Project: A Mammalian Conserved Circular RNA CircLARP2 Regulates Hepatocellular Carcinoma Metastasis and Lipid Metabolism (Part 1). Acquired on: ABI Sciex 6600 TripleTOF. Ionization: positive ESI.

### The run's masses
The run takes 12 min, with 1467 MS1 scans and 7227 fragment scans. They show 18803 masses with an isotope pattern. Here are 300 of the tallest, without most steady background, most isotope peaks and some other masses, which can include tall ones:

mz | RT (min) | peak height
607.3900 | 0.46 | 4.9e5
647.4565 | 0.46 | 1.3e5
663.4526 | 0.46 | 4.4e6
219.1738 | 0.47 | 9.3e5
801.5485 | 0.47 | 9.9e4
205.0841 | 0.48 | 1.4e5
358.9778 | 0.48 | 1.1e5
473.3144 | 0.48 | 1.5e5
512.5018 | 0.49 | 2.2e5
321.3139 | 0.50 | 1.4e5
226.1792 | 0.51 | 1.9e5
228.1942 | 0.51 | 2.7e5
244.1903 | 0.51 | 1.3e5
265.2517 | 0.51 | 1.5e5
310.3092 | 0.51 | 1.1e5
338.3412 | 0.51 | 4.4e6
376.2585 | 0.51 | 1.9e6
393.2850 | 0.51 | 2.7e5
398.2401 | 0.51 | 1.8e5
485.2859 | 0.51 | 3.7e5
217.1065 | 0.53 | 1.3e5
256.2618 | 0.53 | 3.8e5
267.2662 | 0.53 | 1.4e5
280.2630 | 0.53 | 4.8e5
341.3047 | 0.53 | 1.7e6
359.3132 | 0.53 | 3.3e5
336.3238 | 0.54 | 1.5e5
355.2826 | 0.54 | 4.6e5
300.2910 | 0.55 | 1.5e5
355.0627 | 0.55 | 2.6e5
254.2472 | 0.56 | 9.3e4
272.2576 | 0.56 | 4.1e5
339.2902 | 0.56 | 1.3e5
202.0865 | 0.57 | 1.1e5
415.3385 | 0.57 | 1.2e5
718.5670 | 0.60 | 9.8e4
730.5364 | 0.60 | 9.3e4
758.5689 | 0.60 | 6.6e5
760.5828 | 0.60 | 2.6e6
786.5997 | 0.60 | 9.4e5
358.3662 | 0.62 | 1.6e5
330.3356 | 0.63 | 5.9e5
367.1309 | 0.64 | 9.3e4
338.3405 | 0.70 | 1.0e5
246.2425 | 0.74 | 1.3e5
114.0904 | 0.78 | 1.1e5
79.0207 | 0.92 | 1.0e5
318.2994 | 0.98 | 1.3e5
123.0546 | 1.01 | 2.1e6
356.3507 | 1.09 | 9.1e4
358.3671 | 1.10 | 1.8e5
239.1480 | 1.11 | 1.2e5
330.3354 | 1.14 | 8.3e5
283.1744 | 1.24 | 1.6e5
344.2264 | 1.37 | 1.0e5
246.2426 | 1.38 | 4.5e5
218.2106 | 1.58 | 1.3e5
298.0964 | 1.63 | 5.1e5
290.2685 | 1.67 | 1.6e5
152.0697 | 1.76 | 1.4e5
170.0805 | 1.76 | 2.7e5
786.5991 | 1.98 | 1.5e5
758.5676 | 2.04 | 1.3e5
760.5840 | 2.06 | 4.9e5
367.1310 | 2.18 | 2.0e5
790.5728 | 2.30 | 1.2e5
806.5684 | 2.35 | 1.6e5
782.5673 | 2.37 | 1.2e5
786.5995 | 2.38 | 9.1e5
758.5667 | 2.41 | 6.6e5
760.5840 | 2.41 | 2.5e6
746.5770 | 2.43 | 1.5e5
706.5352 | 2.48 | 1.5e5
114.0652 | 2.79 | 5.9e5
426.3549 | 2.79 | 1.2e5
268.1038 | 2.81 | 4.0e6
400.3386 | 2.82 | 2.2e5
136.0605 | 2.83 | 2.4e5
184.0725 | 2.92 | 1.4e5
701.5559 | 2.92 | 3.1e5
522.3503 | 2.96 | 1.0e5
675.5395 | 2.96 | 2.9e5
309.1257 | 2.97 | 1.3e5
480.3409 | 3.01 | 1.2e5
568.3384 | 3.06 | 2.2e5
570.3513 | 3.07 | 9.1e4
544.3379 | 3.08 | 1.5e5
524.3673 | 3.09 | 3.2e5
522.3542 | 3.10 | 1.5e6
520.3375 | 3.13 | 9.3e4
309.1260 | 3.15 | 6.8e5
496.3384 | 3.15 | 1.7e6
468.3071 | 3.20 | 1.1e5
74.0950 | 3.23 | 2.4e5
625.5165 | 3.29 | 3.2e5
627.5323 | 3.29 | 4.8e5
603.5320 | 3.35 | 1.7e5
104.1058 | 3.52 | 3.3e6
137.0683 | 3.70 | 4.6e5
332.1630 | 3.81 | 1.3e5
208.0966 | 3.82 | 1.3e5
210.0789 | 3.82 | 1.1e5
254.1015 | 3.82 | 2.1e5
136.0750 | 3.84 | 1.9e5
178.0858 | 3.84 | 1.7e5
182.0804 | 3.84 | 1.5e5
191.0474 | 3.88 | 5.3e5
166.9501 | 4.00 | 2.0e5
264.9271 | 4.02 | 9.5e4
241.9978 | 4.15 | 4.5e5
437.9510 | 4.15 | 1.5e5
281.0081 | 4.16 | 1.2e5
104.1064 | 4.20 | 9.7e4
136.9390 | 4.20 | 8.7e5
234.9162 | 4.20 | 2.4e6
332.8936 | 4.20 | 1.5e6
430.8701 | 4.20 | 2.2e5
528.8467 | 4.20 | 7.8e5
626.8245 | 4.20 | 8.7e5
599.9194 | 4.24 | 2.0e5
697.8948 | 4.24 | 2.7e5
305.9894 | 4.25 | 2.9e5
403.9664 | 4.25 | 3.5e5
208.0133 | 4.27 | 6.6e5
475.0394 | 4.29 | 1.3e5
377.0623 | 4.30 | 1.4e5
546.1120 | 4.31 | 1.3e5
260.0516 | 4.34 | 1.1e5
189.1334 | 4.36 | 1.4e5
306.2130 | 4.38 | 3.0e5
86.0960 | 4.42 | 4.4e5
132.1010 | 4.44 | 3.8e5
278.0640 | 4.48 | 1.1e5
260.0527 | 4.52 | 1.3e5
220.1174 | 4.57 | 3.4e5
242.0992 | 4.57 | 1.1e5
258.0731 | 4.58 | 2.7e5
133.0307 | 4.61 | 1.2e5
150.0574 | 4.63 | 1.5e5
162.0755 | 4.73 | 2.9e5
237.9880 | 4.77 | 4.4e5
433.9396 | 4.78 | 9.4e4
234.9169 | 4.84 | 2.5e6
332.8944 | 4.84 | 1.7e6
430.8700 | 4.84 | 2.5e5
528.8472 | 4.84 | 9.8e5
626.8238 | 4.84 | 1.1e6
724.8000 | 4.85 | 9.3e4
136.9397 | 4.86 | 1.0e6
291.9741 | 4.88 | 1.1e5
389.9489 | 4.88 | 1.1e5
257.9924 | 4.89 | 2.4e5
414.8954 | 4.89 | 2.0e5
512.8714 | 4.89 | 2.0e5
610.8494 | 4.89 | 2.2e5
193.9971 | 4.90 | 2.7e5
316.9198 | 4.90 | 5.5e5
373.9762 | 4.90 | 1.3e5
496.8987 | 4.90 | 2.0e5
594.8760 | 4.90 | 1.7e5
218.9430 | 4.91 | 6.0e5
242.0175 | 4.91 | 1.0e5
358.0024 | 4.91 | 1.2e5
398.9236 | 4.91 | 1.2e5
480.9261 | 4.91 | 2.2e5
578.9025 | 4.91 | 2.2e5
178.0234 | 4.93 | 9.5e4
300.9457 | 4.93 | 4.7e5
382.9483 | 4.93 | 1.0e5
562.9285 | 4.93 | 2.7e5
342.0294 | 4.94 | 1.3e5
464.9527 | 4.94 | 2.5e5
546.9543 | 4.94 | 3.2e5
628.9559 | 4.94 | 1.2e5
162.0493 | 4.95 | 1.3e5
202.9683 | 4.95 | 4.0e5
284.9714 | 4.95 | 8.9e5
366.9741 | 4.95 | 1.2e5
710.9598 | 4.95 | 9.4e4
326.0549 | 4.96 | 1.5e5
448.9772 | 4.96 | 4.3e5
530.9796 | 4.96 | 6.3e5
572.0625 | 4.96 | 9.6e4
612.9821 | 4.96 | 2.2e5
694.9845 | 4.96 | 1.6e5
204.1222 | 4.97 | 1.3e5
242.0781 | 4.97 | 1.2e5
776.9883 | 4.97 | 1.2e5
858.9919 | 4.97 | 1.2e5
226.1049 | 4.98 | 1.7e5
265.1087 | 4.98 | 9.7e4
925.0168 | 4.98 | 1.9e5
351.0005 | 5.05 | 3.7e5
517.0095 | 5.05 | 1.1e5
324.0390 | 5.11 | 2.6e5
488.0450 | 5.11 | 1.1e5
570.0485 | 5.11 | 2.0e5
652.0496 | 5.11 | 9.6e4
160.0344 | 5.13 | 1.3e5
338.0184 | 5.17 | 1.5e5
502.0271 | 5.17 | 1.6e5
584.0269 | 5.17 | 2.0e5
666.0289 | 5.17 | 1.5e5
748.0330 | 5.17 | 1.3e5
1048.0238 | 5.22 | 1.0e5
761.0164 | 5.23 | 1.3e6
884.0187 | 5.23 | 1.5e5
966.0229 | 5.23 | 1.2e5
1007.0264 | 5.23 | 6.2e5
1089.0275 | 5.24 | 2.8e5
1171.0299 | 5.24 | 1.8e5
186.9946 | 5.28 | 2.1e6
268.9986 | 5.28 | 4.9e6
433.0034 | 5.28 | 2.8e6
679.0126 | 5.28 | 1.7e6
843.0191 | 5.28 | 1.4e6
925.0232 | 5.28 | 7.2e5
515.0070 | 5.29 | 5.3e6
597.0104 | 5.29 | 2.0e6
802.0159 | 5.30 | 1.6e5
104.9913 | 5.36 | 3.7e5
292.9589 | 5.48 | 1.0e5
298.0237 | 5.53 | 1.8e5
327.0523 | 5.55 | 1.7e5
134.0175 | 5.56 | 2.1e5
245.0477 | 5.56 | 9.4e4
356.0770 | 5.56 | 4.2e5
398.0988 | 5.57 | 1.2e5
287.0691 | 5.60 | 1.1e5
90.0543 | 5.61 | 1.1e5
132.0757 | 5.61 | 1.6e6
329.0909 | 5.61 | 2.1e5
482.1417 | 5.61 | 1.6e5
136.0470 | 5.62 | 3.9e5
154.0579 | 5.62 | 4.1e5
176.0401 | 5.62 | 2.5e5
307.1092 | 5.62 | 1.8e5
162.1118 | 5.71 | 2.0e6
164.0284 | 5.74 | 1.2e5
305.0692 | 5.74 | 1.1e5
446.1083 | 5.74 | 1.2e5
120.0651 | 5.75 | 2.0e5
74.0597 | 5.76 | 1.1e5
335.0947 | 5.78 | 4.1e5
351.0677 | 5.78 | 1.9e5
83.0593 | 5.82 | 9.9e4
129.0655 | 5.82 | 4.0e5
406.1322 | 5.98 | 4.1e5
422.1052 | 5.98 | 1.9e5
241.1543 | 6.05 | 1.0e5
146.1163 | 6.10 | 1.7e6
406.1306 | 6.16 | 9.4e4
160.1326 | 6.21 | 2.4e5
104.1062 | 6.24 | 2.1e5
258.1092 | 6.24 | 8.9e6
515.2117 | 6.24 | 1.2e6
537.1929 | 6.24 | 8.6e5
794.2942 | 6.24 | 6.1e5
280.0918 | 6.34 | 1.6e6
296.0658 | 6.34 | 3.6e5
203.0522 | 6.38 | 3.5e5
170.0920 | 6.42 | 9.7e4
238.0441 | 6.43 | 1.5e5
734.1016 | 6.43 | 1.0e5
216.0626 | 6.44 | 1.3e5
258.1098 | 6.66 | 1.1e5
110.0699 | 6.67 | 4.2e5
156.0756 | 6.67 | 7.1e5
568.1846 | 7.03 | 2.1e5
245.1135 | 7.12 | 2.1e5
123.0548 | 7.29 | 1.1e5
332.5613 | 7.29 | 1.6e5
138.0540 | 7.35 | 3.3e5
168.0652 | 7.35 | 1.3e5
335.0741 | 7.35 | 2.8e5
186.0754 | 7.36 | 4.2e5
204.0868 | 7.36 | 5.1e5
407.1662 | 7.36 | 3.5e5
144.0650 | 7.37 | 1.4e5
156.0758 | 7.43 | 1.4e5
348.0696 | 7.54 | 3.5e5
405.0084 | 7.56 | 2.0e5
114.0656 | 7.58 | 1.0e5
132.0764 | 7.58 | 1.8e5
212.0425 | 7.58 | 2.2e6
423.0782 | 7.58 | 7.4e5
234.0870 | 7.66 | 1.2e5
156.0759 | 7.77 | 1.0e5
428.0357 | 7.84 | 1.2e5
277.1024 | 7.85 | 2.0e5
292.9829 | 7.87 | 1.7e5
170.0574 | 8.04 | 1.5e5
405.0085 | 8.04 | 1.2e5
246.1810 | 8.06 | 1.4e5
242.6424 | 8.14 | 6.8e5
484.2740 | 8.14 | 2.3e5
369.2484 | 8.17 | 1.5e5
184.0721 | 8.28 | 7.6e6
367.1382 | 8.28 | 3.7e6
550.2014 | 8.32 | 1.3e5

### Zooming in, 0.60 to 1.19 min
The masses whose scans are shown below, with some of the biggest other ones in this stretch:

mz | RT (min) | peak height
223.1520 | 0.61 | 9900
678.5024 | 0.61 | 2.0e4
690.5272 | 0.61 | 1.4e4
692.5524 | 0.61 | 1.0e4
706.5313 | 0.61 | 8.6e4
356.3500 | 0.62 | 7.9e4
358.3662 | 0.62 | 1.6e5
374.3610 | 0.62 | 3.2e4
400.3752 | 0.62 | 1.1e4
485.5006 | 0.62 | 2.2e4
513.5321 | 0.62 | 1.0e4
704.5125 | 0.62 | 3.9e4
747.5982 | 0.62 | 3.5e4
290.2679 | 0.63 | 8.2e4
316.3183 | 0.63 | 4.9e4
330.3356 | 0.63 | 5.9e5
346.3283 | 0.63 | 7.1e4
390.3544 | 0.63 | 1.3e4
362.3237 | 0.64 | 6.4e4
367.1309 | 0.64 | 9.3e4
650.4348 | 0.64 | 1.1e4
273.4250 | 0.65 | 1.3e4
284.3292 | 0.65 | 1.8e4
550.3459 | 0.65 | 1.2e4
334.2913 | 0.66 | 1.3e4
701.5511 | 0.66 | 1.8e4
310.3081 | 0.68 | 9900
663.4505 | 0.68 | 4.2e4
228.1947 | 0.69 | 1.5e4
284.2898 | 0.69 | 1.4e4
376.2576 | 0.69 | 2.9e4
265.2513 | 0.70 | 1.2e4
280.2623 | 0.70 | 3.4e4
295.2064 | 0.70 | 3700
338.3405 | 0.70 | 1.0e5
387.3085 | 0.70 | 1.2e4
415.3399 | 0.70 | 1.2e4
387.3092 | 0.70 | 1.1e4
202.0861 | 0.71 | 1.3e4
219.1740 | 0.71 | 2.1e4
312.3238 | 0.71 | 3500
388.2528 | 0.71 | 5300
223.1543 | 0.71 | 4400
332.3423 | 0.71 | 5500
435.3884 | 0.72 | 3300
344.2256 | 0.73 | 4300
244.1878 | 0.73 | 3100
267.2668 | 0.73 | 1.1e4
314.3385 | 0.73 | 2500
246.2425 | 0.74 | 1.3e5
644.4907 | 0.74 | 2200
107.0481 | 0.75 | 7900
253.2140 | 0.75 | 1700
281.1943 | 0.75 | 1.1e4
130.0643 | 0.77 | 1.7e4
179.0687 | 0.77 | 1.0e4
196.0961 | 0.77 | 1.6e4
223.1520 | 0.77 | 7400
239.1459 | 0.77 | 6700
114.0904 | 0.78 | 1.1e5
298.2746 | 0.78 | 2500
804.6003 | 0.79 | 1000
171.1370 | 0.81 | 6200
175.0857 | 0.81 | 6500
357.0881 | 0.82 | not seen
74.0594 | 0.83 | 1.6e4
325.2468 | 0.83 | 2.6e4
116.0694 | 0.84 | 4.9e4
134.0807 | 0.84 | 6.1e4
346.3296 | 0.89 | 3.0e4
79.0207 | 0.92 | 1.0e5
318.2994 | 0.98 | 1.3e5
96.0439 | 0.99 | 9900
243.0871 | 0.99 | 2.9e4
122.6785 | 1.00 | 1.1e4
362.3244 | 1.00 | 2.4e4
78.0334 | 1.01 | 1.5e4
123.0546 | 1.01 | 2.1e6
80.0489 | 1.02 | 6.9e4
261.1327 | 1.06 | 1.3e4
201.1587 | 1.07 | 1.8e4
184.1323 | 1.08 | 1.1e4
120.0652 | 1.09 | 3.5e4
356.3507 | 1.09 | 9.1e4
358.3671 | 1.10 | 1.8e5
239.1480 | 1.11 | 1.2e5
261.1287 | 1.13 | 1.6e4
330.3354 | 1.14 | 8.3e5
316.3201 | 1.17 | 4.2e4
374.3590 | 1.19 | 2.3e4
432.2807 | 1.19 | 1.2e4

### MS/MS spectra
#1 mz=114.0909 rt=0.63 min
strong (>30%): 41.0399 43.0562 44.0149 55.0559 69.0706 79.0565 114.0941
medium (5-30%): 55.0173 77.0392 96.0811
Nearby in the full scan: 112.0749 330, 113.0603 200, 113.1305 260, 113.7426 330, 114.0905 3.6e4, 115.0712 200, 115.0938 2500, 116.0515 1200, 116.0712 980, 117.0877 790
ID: Best ion formula, uncertain: C6H12NO+. The call may need more than this one scan.

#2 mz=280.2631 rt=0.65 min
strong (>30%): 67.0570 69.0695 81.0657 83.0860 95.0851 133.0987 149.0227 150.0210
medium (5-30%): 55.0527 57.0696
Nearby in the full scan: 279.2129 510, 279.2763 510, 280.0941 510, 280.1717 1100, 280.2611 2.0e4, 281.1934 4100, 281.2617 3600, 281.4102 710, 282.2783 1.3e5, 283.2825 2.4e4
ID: A weak lead: FA 18:2 amide, C18H33NO, [M+H]+. Some main peaks are unassigned, so the spectrum may be mixed.

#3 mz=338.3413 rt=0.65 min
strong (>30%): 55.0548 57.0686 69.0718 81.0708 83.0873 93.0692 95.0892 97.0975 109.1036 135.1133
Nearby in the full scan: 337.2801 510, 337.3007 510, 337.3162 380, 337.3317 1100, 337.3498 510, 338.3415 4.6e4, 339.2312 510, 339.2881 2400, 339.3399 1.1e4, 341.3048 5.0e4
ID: Ion formula C22H44NO+; adduct and structure open. A better scan would help confirm this. Some main peaks are unassigned, so the spectrum may be mixed.

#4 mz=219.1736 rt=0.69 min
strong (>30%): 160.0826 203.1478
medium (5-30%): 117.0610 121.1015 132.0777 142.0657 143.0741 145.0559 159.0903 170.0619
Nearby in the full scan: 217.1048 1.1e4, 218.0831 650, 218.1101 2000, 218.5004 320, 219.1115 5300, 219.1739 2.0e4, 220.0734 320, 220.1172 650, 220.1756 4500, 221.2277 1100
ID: Best ion formula, uncertain: C15H23O+. The call may need more than this one scan. Some main peaks are unassigned, so the spectrum may be mixed.

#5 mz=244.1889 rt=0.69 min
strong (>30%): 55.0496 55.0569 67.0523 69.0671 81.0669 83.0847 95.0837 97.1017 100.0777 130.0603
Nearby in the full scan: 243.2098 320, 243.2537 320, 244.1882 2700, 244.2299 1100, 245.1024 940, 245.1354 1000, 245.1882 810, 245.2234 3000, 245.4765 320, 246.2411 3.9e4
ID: Ion formula C13H26NO3+; adduct and structure open. A better scan would help confirm this. Some main peaks are unassigned, so the spectrum may be mixed.

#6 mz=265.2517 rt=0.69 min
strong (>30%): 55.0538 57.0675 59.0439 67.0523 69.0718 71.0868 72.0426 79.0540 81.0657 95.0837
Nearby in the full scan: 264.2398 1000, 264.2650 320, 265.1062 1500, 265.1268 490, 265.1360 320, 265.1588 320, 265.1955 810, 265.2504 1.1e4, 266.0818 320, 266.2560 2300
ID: Ion formula C18H33O+; adduct and structure open. Some main peaks are unassigned, so the spectrum may be mixed.

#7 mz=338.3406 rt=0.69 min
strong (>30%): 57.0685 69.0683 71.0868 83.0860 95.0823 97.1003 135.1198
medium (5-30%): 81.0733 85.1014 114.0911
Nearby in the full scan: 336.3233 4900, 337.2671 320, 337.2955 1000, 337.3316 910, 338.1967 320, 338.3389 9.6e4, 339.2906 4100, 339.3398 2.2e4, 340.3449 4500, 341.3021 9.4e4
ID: Likely formula C22H43NO ([M+H]+, ion C22H44NO+). (p = 0.92).
Peak formulas, by exact mass:
  114.0911 = C6H12NO+
  97.1003 = C7H13+
  85.1014 = C6H13+
  83.0860 = C6H11+
  57.0685 = C4H9+

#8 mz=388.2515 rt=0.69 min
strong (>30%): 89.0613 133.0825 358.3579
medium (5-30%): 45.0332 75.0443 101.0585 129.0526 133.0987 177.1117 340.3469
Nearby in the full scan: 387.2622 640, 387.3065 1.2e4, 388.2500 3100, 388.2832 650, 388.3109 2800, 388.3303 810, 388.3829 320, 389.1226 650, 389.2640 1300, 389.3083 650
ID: Ion formula C16H38NO9+; adduct and structure open. A better scan would help confirm this. Some main peaks are unassigned, so the spectrum may be mixed. The spectrum may be mixed.

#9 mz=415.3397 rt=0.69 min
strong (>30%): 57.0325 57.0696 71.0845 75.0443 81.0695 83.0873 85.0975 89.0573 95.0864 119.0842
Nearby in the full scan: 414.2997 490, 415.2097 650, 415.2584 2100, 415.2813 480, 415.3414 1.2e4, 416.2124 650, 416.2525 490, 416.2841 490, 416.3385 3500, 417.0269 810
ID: Formula candidates: C24H47O5+, score 0.63. If right, neutral C24H46O5, [M+H]+. Under C24H47O5+: assigned product ions: 119.0842 C9H11+, 95.0864 C7H11+, 81.0695 C6H9+, 75.0443 C3H7O2+, 71.0845 C5H11+, 57.0696 C4H9+, 57.0325 C3H5O+.

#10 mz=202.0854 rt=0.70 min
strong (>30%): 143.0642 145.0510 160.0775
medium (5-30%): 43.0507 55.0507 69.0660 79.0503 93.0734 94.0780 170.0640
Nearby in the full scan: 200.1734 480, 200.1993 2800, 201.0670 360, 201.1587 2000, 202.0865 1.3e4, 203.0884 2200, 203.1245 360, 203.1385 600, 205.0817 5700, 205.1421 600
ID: Best ion formula, uncertain: C12H12NO2+. A better scan would help confirm this. Some main peaks are unassigned, so the spectrum may be mixed.

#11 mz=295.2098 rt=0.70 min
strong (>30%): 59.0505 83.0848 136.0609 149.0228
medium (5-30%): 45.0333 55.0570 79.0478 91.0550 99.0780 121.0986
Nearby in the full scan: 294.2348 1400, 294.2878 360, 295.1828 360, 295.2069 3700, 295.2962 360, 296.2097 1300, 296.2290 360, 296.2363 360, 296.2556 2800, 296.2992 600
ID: Fragments with one fitting formula: 91.0550 C7H7+, 83.0848 C6H11+, 45.0333 C2H5O+. Often a marker: 91.0550 (benzyl or tropylium); isomers are possible.

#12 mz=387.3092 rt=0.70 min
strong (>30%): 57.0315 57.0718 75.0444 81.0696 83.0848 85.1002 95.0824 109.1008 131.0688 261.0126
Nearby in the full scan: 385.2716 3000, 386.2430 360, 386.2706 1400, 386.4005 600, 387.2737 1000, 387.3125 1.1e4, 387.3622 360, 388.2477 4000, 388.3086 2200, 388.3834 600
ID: Best ion formula, uncertain: C22H43O5+. The call may need more than this one scan. Some main peaks are unassigned, so the spectrum may be mixed.

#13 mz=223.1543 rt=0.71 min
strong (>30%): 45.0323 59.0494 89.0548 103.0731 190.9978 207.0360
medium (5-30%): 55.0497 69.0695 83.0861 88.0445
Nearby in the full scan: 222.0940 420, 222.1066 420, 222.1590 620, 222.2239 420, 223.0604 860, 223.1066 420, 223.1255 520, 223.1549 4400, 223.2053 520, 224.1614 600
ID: [M+H]+ of C10H22O5; a weak lead is Tetraglyme, COCCOCCOCCOCCOC or something close to it. Some main peaks are unassigned, so the spectrum may be mixed.

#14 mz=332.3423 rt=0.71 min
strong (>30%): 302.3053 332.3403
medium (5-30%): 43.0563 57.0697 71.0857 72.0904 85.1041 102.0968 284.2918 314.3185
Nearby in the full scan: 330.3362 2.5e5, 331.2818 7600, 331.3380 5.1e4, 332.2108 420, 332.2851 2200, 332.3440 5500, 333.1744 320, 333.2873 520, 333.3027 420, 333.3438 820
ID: Best ion formula, uncertain: C20H44NO2+. What was isolated is the M+2 isotope of that ion. (p = 0.88)

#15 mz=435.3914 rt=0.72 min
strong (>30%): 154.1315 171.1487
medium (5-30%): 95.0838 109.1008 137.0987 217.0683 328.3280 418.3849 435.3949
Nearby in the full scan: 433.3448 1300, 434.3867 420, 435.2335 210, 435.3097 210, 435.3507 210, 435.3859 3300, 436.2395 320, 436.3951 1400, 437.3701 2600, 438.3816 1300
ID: Best ion formula, uncertain: C27H51N2O2+. (p = 0.51).
Peak formulas, by exact mass:
  435.3949 = C27H51N2O2+ (precursor)
  171.1487 = C9H19N2O+
  109.1008 = C8H13+

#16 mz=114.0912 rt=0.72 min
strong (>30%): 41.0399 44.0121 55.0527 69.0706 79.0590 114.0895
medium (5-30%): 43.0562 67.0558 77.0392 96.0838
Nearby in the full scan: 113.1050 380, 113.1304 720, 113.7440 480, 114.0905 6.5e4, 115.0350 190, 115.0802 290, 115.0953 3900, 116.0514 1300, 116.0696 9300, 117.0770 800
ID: Best ion formula, uncertain: C6H12NO+. The call may need more than this one scan.

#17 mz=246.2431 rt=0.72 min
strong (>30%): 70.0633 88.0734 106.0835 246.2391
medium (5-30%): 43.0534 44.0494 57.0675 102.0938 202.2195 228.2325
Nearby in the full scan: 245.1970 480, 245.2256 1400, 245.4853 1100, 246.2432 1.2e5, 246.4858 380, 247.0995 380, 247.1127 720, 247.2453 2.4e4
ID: Mass differences fit H2O to 228.2325. Fragments with one fitting formula: 44.0494 C2H6N+, 43.0534 C3H7+.

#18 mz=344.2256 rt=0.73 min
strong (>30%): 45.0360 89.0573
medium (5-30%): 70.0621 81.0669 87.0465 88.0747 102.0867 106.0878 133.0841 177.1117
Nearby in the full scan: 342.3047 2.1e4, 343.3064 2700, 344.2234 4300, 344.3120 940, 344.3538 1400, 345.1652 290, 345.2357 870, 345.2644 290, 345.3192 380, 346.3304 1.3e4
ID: Best ion formula, uncertain: C14H34NO8+. This ion alone may not settle the call. Some main peaks are unassigned, so the spectrum may be mixed.

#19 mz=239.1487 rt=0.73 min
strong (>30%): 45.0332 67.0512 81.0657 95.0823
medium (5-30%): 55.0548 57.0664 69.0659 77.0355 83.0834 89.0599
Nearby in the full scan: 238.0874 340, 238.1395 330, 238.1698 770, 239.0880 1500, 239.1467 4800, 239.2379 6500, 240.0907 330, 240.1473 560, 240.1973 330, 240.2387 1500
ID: Best ion formula, uncertain: C10H23O6+. A better scan would help confirm this. Some main peaks are unassigned, so the spectrum may be mixed. The spectrum may be mixed.

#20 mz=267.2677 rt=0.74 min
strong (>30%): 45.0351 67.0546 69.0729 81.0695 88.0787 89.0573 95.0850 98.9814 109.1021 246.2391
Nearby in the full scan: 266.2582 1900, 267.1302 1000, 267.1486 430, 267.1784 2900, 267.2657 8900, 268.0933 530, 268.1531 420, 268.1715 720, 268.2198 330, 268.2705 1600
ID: Best ion formula, uncertain: C18H35O+. Some main peaks are unassigned, so the spectrum may be mixed.

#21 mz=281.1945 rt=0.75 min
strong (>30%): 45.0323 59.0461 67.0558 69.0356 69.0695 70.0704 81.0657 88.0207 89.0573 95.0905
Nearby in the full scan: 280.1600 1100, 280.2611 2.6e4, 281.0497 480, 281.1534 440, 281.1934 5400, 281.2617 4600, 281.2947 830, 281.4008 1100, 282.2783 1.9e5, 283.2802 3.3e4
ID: Fragments with one fitting formula: 69.0695 C5H9+, 45.0323 C2H5O+. The spectrum may be mixed.

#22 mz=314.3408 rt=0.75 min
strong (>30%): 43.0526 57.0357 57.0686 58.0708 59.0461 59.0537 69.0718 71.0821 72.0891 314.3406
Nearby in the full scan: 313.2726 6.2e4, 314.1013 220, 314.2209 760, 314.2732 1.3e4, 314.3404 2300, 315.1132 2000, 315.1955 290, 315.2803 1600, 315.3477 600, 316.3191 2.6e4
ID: Fragments with one fitting formula: 57.0686 C4H9+. The spectrum may be mixed.

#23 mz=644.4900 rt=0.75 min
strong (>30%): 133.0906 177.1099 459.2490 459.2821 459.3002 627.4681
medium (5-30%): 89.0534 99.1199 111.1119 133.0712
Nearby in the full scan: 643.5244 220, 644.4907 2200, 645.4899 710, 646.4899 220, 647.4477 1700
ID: [M+NH4]+ of C32H66O11; a weak lead is CCCCCCCCCCCCOCCOCCOCCOCCOCCOCCOCCOCCOCCOCCO or something close to it.

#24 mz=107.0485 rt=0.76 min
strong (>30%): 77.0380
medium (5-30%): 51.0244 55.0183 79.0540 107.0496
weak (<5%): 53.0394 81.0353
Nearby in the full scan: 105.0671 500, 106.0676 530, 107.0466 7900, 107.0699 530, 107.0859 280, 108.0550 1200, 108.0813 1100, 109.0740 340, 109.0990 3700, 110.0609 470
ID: Ion formula C7H7O+; adduct and structure open. (p = 1.00).
Peak formulas, by exact mass:
  107.0496 = C7H7O+ (precursor)
  79.0540 = C6H7+ (CO lost)
  77.0380 = C6H5+ (CH2O lost)
  55.0183 = C3H3O+ (C4H4 lost)
  53.0394 = C4H5+ (C3H2O lost)

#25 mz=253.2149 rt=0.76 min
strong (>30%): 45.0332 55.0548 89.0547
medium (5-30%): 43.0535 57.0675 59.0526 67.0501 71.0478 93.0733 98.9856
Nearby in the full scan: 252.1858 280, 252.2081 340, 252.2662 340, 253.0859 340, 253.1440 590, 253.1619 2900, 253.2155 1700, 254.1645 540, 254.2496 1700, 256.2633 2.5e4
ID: Fragments with one fitting formula: 55.0548 C4H7+, 45.0332 C2H5O+, 43.0535 C3H7+. The spectrum may be mixed.

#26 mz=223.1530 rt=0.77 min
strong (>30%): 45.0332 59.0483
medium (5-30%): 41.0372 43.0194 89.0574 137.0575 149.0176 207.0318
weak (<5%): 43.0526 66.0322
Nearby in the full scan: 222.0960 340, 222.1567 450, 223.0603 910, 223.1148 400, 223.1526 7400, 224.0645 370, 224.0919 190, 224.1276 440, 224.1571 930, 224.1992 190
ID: Likely formula C10H22O5 ([M+H]+, ion C10H23O5+). (p = 0.95).
Peak formulas, by exact mass:
  59.0483 = C3H7O+
  45.0332 = C2H5O+
  41.0372 = C3H5+
Possible structures for C10H22O5 [M+H]+ (probability):
  Tetraglyme, COCCOCCOCCOCCOC, p=26%
  COCCOCCCOCCOCCO (in silico), p=5%
  CC(O)COC(C)COCCOCCO (in silico), p=3%
  none of these, p=66%

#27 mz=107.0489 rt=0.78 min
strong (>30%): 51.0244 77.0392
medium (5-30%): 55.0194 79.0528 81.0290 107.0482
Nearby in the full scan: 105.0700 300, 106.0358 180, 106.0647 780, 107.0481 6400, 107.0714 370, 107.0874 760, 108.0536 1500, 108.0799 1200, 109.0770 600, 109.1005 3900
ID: Mass differences fit CH2O to 77.0392. Fragments with one fitting formula: 77.0392 C6H5+.

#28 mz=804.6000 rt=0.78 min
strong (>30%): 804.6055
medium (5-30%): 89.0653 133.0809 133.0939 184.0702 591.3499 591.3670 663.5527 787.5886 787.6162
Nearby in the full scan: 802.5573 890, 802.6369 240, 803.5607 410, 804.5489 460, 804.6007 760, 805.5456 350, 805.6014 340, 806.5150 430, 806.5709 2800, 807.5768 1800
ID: No annotation.

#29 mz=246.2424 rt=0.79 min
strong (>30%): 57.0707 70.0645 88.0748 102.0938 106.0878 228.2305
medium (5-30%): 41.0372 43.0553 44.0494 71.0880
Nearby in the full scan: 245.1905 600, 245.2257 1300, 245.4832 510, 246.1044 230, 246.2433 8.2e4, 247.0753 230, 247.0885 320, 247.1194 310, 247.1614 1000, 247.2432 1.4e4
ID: Mass differences fit H2O to 228.2305. Fragments with one fitting formula: 88.0748 C4H10NO+, 57.0707 C4H9+, 44.0494 C2H6N+, 43.0553 C3H7+, 41.0372 C3H5+.

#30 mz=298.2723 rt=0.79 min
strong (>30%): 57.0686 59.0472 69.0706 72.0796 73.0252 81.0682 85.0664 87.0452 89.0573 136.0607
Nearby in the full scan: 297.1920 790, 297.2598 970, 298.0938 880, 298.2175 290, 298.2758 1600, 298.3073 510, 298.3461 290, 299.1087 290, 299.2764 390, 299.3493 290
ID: Best ion formula, uncertain: C18H36NO2+. Some main peaks are unassigned, so the spectrum may be mixed.

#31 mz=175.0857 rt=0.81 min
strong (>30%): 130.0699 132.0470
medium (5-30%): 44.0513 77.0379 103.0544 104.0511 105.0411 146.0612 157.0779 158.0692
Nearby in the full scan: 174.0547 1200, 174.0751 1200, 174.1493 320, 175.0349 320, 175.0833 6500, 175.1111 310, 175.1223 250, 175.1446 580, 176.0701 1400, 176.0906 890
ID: Ion formula C10H11N2O+; adduct and structure open. A better scan would help confirm this. Some main peaks are unassigned, so the spectrum may be mixed.

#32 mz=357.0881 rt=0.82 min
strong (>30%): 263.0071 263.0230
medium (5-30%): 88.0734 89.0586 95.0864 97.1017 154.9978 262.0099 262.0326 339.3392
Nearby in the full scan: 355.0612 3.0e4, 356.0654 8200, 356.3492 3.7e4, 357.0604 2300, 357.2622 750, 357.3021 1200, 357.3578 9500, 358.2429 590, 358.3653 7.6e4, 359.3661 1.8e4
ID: Best ion formula, uncertain: C16H18N2NaO4S+. (p = 0.66).
Peak formulas, by exact mass:
  263.0071 = C9H8N2NaO4S+ (C7H10 lost)
  97.1017 = C7H13+
  95.0864 = C7H11+
Possible structures for C16H18N2O4S [M+Na]+ (probability):
  Penicillin G, CC1(C)SC2C(NC(=O)Cc3ccccc3)C(=O)N2C1C(=O)O, p=26%
  O=C(CN1C(=O)c2ccccc2S1(=O)=O)NC1CC2CCC1C2, p=5%
  none of these, p=69%

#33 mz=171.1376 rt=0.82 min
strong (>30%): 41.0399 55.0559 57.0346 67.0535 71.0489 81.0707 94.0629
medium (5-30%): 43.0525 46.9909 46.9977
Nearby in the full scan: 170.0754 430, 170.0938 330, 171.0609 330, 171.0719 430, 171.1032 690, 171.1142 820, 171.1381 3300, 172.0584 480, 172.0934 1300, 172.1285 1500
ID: Ion formula C10H19O2+; adduct and structure open. Some main peaks are unassigned, so the spectrum may be mixed.

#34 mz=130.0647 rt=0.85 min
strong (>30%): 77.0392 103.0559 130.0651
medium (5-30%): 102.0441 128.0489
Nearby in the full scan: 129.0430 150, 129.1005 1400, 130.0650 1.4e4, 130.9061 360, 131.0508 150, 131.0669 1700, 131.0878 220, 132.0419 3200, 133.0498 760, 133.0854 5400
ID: Ion formula C9H8N+; adduct and structure open. A better scan would help confirm this. (p = 0.90).
Peak formulas, by exact mass:
  130.0651 = C9H8N+ (precursor)
  77.0392 = C6H5+ (C3H3N lost)

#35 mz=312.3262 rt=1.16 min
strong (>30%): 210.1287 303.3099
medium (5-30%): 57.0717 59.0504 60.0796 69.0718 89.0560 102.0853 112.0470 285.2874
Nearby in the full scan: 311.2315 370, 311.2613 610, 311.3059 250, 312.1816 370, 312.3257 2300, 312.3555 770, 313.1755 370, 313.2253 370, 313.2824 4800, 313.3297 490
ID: Best ion formula, uncertain: C20H42NO+. This ion alone may not settle the call.

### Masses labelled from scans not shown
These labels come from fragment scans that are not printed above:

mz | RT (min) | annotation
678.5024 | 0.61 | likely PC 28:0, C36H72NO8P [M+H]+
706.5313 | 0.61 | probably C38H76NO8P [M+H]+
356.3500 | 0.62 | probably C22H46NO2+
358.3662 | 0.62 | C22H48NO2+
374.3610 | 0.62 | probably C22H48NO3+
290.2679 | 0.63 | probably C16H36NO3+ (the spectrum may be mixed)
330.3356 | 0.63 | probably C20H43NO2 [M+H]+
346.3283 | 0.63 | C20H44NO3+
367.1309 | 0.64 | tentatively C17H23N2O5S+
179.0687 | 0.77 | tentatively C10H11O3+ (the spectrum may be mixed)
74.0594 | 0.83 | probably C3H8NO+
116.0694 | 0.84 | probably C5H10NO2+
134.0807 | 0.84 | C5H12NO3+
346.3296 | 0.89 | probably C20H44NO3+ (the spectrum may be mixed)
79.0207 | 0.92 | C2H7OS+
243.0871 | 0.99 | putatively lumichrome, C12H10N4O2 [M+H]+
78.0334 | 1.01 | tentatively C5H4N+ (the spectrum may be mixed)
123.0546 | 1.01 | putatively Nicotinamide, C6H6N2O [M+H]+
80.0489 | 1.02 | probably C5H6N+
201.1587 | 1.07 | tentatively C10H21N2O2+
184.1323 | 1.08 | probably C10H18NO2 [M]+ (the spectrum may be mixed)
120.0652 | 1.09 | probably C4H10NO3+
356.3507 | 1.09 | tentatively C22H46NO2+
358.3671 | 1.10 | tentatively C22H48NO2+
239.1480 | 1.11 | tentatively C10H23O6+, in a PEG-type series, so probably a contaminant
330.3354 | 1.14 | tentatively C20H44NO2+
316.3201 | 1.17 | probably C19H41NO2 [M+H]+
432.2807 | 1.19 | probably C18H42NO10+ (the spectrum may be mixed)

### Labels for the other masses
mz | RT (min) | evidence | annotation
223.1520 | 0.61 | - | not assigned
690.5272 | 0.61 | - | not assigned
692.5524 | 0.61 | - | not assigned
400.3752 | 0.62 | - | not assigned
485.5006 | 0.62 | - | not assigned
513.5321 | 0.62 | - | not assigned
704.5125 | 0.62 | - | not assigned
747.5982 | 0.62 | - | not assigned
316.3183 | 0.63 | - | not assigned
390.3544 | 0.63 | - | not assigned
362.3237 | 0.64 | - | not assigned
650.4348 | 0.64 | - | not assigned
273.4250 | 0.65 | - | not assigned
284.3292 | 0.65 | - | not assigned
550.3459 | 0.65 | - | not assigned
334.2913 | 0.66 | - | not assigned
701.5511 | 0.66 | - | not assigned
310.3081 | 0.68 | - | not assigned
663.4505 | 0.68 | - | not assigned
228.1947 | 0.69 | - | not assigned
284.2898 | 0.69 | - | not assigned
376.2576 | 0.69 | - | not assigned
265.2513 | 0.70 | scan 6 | probably C18H33O+ (the spectrum may be mixed)
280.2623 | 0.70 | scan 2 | tentatively FA 18:2 amide, C18H33NO [M+H]+ (the spectrum may be mixed)
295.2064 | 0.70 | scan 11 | not assigned
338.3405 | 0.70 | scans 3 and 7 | probably C22H43NO [M+H]+
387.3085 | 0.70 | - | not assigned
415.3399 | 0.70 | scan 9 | not assigned
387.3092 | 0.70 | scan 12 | tentatively C22H43O5+ (the spectrum may be mixed)
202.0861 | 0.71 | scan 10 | tentatively C12H12NO2+ (the spectrum may be mixed)
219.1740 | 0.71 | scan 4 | tentatively C15H23O+ (the spectrum may be mixed)
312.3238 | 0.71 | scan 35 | tentatively C20H42NO+
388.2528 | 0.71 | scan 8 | probably C16H38NO9+ (the spectrum may be mixed)
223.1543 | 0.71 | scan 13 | tentatively Tetraglyme or an isomer, C10H22O5 [M+H]+ (the spectrum may be mixed), usually a lab contaminant
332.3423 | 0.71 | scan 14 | perhaps an isotope peak of C20H44NO2+
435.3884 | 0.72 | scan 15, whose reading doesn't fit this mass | not assigned
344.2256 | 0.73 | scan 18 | tentatively C14H34NO8+ (the spectrum may be mixed)
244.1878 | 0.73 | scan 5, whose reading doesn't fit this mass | not assigned
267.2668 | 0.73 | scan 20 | tentatively C18H35O+ (the spectrum may be mixed)
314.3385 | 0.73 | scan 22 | not assigned
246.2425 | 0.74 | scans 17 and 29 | not assigned
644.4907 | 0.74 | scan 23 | tentatively CCCCCCCCCCCCOCCOCCOCCOCCOCCOCCOCCOCCOCCOCCO or an isomer, C32H66O11 [M+NH4]+, usually a lab contaminant
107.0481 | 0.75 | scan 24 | C7H7O+
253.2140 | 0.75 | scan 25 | not assigned
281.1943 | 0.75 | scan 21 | not assigned
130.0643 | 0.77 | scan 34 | probably C9H8N+
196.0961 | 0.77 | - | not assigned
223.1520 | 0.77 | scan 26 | probably C10H22O5 [M+H]+
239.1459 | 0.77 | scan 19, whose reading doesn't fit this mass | not assigned
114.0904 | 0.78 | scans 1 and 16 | tentatively C6H12NO+
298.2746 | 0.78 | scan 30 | tentatively C18H36NO2+ (the spectrum may be mixed)
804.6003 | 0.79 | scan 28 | not assigned
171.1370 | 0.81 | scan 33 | probably C10H19O2+ (the spectrum may be mixed)
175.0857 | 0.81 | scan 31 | probably C10H11N2O+ (the spectrum may be mixed)
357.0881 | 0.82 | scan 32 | tentatively C16H18N2NaO4S+ (not in the survey scan, so doubtful)
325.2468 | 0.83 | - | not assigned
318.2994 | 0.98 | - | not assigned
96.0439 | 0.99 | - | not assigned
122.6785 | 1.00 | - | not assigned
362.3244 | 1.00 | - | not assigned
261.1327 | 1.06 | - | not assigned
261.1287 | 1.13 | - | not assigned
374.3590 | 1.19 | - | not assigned